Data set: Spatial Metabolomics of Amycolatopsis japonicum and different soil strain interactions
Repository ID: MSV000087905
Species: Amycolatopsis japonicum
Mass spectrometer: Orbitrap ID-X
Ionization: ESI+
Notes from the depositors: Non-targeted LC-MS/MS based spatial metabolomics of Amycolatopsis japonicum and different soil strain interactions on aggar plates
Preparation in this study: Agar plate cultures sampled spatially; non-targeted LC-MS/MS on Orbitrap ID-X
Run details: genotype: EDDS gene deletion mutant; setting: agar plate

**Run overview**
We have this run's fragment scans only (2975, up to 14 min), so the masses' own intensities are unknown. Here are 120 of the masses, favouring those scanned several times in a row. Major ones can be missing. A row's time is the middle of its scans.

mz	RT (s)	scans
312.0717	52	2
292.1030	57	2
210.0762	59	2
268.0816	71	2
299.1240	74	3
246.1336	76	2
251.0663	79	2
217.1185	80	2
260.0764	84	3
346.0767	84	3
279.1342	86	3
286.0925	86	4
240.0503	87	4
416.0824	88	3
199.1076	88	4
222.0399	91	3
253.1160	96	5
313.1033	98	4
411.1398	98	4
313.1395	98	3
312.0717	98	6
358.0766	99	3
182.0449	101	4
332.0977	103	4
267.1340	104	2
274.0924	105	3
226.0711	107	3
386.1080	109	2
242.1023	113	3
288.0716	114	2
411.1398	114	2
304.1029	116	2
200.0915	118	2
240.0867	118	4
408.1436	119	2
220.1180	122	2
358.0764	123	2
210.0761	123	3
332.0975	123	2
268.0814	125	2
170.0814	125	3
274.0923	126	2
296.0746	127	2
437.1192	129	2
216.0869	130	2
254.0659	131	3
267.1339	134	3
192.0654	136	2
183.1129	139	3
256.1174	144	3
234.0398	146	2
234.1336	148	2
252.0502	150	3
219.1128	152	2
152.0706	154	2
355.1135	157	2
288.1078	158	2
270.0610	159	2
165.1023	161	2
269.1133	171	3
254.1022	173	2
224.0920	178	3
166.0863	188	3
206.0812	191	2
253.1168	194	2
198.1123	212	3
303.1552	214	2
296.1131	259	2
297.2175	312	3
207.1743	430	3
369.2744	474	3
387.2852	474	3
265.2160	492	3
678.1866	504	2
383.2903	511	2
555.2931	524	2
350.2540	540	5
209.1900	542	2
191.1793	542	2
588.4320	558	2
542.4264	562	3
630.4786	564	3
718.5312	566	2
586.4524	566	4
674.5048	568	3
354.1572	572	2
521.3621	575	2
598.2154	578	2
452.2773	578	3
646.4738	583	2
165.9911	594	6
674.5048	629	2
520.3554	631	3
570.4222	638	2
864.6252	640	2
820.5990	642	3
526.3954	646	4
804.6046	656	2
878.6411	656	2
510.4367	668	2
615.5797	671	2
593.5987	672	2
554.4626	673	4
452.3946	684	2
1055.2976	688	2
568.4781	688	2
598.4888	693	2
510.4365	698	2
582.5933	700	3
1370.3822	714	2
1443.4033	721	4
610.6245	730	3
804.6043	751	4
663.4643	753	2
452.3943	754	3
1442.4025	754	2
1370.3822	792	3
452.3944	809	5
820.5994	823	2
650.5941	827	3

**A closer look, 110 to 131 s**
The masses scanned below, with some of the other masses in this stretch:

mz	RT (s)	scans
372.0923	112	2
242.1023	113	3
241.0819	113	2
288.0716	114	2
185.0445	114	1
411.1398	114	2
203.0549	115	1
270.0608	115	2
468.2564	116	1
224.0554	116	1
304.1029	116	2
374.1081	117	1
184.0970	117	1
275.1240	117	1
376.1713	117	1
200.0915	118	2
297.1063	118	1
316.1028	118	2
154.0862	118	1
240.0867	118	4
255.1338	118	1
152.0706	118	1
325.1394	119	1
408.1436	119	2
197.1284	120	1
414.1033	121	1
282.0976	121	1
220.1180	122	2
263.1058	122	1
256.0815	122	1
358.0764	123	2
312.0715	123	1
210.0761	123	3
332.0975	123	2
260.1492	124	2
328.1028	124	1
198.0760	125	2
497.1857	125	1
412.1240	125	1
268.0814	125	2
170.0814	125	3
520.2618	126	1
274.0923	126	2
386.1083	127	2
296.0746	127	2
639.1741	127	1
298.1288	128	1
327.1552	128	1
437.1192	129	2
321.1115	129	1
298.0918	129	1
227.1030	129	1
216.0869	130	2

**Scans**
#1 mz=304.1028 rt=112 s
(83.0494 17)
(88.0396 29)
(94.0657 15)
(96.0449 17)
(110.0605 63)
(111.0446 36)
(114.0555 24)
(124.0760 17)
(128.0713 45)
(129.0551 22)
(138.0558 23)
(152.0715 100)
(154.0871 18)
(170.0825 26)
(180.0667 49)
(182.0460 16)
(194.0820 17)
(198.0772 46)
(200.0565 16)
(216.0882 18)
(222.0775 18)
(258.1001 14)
Losses from the precursor: C6H8O6 to 128.0713. Composition C12H18NO8+; not identified further. Another ion of the same compound would help confirm this.

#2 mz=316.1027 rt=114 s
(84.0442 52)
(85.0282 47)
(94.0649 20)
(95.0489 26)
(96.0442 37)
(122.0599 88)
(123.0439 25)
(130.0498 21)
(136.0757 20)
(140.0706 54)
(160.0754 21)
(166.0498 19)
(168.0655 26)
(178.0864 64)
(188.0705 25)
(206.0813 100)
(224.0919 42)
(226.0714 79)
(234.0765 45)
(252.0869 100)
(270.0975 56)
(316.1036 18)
Likely formula C13H17NO8 ([M+H]+, ion C13H18NO8+). Confidence 0.94.

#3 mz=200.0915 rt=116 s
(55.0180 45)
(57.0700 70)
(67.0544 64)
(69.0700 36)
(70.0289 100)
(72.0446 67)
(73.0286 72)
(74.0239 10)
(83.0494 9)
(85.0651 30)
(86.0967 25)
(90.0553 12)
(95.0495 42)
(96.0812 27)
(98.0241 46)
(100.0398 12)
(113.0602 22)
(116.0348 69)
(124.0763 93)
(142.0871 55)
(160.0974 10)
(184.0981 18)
Composition C9H14NO4+; not identified further. A better scan would help confirm this. Confidence 0.97.

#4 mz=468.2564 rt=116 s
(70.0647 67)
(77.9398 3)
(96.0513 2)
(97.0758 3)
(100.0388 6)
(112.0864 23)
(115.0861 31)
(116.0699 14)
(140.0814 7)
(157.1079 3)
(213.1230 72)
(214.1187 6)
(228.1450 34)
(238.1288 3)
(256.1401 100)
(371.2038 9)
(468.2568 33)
Assigned product ions: 256.1401 C10H18N5O3+, 213.1230 C10H17N2O3+. Likely formula C20H33N7O6 ([M+H]+, ion C20H34N7O6+). Confidence 1.00. Likely class: Polypeptides.

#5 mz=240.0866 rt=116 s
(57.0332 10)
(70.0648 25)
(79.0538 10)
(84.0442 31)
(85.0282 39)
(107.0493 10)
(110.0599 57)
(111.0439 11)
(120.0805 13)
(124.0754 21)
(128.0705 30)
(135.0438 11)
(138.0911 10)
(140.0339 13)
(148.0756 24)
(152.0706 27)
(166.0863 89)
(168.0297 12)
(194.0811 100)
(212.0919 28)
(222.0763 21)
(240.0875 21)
Assigned ions: 194.0811 C10H12NO3+, 166.0863 C9H12NO2+, 128.0705 C6H10NO2+, 110.0599 C6H8NO+, 85.0282 C4H5O2+, 84.0442 C4H6NO+. Composition C11H14NO5+; not identified further. Confidence 0.99.

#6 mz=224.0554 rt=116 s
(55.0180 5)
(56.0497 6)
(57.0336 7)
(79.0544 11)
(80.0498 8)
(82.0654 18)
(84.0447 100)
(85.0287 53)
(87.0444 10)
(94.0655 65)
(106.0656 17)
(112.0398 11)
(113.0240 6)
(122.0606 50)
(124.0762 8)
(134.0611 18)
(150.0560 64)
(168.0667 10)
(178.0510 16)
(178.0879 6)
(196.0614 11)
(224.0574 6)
Assigned product ions: 122.0606 C7H8NO+, 112.0398 C5H6NO2+, 106.0656 C7H8N+, 94.0655 C6H8N+, 85.0287 C4H5O2+, 84.0447 C4H6NO+. Composition C10H10NO5+; not identified further. Confidence 0.96.

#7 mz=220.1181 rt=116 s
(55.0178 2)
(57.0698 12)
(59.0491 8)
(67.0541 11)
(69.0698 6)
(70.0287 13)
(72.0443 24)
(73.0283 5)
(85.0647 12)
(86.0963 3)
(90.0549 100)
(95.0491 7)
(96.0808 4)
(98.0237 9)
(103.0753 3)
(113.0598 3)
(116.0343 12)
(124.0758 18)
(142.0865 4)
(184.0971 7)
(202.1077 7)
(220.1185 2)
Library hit: pantothenic acid; C9H17NO5; [M+H]+; CC(C)(CO)C(O)C(=O)NCCC(=O)O. No standard was run, so an isomer is possible.

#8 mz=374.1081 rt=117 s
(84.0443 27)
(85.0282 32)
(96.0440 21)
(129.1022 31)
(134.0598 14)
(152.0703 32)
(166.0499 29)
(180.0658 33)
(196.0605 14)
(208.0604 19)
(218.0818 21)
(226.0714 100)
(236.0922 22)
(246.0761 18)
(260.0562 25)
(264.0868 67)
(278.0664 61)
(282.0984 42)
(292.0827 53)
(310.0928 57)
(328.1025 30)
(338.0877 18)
Losses from the precursor: CH2O2 to 328.1025. Tentative composition C15H20NO10+. Confidence 0.86.

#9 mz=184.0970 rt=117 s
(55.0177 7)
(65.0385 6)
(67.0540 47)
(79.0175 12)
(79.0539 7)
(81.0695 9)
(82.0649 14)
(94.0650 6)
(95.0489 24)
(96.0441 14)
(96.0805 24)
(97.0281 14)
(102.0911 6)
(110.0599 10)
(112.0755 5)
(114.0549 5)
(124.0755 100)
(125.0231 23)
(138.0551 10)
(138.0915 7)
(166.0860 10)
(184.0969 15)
Elutes with scan 7, and together they fit one molecule, C9H17NO5, as [M+H]+ there and [M+H-2H2O]+ here. That would make the ion C9H14NO3+.

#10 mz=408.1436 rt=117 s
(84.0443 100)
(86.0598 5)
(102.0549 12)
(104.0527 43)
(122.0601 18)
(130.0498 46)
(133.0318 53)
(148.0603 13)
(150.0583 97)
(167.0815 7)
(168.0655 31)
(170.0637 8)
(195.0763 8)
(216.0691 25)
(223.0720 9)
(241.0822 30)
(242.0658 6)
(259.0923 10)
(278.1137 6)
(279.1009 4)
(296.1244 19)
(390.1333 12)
Likely formula C15H25N3O8S ([M+H]+, ion C15H26N3O8S+). Confidence 1.00.
Structure candidates for C15H25N3O8S [M+H]+, most likely first: gamma-Glutamyl-gamma-glutamyl-methionine, CSCCC(NC(=O)CCC(NC(=O)CCC(N)C(=O)O)C(=O)O)C(=O)O, p=0.23; CSCCC(NC(=O)CCC(N)C(=O)NC(CCC(=O)O)C(=O)O)C(=O)O (in silico), p=0.03; not listed, p=0.74

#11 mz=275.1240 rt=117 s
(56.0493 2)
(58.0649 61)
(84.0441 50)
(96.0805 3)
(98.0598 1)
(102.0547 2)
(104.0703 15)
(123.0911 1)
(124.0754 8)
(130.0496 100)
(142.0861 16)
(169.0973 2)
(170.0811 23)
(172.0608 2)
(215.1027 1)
Likely formula C11H18N2O6 ([M+H]+, ion C11H19N2O6+). Confidence 0.99. Likely class: Carboxylic acids and derivatives.
Structure candidates for C11H18N2O6 [M+H]+, most likely first: CCC(NC(=O)CCC(NC(C)=O)C(=O)O)C(=O)O (in silico), p=0.22; not listed, p=0.78

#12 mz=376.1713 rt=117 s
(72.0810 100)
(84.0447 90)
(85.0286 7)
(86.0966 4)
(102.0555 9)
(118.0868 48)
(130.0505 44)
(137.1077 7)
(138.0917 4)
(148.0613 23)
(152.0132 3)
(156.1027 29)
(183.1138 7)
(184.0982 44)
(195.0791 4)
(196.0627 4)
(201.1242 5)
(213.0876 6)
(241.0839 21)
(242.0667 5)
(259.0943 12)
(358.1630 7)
Likely formula C15H25N3O8 ([M+H]+, ion C15H26N3O8+). Confidence 1.00. Likely class: Carboxylic acids and derivatives.
Structure candidates for C15H25N3O8 [M+H]+, most likely first: Glu-Glu-Val, CC(C)C(NC(=O)C(CCC(=O)O)NC(=O)C(N)CCC(=O)O)C(=O)O, p=0.06; CC(C)C(NC(=O)CCC(N)C(=O)NC(CCC(=O)O)C(=O)O)C(=O)O (in silico), p=0.05; not listed, p=0.89

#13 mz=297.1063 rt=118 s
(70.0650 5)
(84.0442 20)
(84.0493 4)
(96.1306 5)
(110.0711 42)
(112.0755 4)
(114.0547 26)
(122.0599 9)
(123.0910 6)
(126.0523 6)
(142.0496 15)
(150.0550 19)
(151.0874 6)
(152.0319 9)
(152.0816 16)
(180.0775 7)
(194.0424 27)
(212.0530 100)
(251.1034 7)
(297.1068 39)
Appears at about the same time as scan 11, and together they fit one molecule, C11H18N2O6, as [M+H]+ there and [M+Na]+ here. That would make the ion C11H18N2NaO6+.

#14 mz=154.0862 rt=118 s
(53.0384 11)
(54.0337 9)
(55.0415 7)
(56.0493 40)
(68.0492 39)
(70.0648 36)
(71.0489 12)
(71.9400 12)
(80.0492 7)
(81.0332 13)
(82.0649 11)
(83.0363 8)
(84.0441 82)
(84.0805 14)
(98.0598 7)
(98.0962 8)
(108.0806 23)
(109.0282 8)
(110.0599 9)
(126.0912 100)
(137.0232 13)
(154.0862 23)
Composition C8H12NO2+; not identified further. Confidence 0.99.

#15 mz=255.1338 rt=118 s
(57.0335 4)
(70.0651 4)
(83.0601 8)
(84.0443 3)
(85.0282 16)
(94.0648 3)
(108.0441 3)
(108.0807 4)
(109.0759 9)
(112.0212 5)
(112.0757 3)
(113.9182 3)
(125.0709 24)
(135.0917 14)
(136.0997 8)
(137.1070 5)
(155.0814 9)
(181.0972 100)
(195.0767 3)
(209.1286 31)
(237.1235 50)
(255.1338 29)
Likely formula C12H18N2O4 ([M+H]+, ion C12H19N2O4+). Confidence 0.84.

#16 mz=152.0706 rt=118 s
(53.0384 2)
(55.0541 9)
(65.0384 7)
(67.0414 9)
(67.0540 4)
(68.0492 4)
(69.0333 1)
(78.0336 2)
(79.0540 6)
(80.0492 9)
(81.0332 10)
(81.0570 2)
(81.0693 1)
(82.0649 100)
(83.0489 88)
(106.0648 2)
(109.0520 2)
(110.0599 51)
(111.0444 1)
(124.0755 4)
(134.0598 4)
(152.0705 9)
Assigned ions: 110.0599 C6H8NO+, 83.0489 C5H7O+, 82.0649 C5H8N+, 81.0332 C5H5O+, 80.0492 C5H6N+, 55.0541 C4H7+. Composition C8H10NO2+; not identified further. Confidence 1.00. Likely class: Furans.

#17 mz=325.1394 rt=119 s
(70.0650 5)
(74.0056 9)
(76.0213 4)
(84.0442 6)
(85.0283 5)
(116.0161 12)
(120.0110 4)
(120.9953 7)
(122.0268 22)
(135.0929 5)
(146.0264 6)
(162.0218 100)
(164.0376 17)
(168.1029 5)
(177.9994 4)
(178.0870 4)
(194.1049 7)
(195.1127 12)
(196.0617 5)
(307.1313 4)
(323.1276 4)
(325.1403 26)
Tentative composition C15H21N2O6+. The call may need more than this one scan. Confidence 0.57.

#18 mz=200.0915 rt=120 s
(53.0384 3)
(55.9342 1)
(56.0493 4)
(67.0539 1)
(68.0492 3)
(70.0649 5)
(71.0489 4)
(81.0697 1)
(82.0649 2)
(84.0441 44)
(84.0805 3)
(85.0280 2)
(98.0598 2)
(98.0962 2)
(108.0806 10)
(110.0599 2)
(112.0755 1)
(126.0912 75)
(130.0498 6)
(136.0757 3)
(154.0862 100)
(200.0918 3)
Peaks explained: 154.0862 C8H12NO2+, 126.0912 C7H12NO+, 84.0441 C4H6NO+. Composition C9H14NO4+; not identified further. Confidence 0.99. Likely class: Carboxylic acids and derivatives.

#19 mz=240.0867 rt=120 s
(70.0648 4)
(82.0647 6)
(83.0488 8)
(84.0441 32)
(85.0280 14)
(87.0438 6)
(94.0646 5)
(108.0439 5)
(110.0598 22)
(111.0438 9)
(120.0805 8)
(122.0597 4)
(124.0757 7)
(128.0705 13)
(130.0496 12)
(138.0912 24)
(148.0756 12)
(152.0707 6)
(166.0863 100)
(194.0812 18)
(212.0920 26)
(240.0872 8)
Fragments: 212.0920 C10H14NO4+, 166.0863 C9H12NO2+, 138.0912 C8H12NO+, 84.0441 C4H6NO+. Composition C11H14NO5+; not identified further. Confidence 0.99.

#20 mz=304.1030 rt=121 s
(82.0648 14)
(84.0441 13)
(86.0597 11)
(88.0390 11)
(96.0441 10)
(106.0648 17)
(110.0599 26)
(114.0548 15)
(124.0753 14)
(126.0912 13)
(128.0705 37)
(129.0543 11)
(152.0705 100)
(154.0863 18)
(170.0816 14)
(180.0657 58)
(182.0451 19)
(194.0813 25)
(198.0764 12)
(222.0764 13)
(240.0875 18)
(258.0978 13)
Composition C12H18NO8+; not identified further. Confidence 0.97.

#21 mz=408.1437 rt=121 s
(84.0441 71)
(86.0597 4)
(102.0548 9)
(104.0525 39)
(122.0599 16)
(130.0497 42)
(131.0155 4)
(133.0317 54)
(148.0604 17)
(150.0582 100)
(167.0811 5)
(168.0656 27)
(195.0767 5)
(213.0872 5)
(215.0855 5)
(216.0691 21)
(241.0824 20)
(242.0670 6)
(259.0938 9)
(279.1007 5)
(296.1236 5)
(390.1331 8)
Likely formula C15H25N3O8S ([M+H]+, ion C15H26N3O8S+). Confidence 1.00. Likely class: Carboxylic acids and derivatives.
Structure candidates for C15H25N3O8S [M+H]+, most likely first: gamma-Glutamyl-gamma-glutamyl-methionine, CSCCC(NC(=O)CCC(NC(=O)CCC(N)C(=O)O)C(=O)O)C(=O)O, p=0.23; CSCCC(NC(=O)CCC(N)C(=O)NC(CCC(=O)O)C(=O)O)C(=O)O (in silico), p=0.03; not listed, p=0.74

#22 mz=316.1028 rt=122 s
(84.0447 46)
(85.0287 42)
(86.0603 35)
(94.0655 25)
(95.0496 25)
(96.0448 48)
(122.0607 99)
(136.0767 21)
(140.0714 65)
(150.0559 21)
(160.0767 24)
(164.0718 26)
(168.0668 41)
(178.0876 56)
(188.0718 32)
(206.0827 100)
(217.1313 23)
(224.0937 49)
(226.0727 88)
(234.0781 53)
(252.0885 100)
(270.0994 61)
Losses from the precursor: C6H8O6 to 140.0714. Composition C13H18NO8+; not identified further. Another ion of the same compound would help confirm this.

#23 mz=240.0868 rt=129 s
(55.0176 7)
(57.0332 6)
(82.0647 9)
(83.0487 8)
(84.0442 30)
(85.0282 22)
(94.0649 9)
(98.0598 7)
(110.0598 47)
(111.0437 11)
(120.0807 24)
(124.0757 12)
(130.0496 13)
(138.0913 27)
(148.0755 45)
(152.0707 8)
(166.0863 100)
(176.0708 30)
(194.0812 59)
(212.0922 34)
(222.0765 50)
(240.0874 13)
Fragments: 194.0812 C10H12NO3+, 166.0863 C9H12NO2+. Composition C11H14NO5+; not identified further. Possibly formed in the source. Confidence 0.99.

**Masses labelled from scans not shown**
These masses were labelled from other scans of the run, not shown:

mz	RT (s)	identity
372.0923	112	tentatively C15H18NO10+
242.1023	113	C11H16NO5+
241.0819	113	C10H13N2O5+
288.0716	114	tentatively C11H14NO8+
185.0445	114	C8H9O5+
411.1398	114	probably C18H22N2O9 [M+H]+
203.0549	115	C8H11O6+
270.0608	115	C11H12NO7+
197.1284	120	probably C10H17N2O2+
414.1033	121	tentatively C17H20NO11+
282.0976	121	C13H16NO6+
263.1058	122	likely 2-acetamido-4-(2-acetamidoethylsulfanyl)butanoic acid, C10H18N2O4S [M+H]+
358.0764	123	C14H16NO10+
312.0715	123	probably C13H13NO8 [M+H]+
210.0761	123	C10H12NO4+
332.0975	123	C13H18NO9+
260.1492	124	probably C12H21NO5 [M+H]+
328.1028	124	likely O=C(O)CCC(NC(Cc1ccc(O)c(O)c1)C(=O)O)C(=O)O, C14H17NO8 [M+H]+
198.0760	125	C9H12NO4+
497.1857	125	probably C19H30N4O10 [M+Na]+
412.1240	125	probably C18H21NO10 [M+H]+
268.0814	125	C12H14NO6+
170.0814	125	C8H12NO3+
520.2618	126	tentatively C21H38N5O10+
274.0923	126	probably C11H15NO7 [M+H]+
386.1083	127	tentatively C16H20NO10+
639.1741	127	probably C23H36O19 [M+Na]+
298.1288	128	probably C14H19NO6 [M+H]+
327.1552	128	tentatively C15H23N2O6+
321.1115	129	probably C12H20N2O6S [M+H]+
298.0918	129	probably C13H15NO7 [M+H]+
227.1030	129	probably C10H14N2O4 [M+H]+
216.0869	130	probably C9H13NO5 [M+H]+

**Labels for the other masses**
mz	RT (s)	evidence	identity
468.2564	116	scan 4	probably C20H33N7O6 [M+H]+
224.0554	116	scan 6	C10H10NO5+
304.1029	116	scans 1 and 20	probably C12H18NO8+
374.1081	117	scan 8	tentatively C15H20NO10+
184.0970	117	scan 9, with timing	probably [M+H-2H2O]+ of the molecule that gives 220.1180 (putatively pantothenic acid)
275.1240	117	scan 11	probably C11H18N2O6 [M+H]+
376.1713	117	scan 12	probably C15H25N3O8 [M+H]+
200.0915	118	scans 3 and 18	probably C9H14NO4+
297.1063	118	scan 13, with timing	probably [M+Na]+ of the molecule that gives 275.1240 (C11H18N2O6)
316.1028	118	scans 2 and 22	probably C13H17NO8 [M+H]+
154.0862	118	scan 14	C8H12NO2+
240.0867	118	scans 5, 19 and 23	C11H14NO5+
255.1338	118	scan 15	probably C12H18N2O4 [M+H]+
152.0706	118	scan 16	C8H10NO2+
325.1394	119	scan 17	tentatively C15H21N2O6+
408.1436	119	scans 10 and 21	probably C15H25N3O8S [M+H]+
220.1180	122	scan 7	putatively pantothenic acid, C9H17NO5 [M+H]+
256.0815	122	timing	probably [M+H-H2O]+ of the molecule that gives 274.0923 (C11H15NO7)
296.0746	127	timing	probably [M+Na]+ of the molecule that gives 274.0923 (C11H15NO7)
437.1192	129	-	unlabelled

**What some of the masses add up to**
- At 117 s, 2 masses probably come from one molecule, C11H18N2O6: 275.1240 [M+H]+ and 297.1063 [M+Na]+.
- At 122 s, 2 masses probably come from one molecule, putatively pantothenic acid (C9H17NO5): 220.1180 [M+H]+ and 184.0970 [M+H-2H2O]+.
- At 126 s, 3 masses probably come from one molecule, C11H15NO7: 274.0923 [M+H]+, 296.0746 [M+Na]+ and 256.0815 [M+H-H2O]+.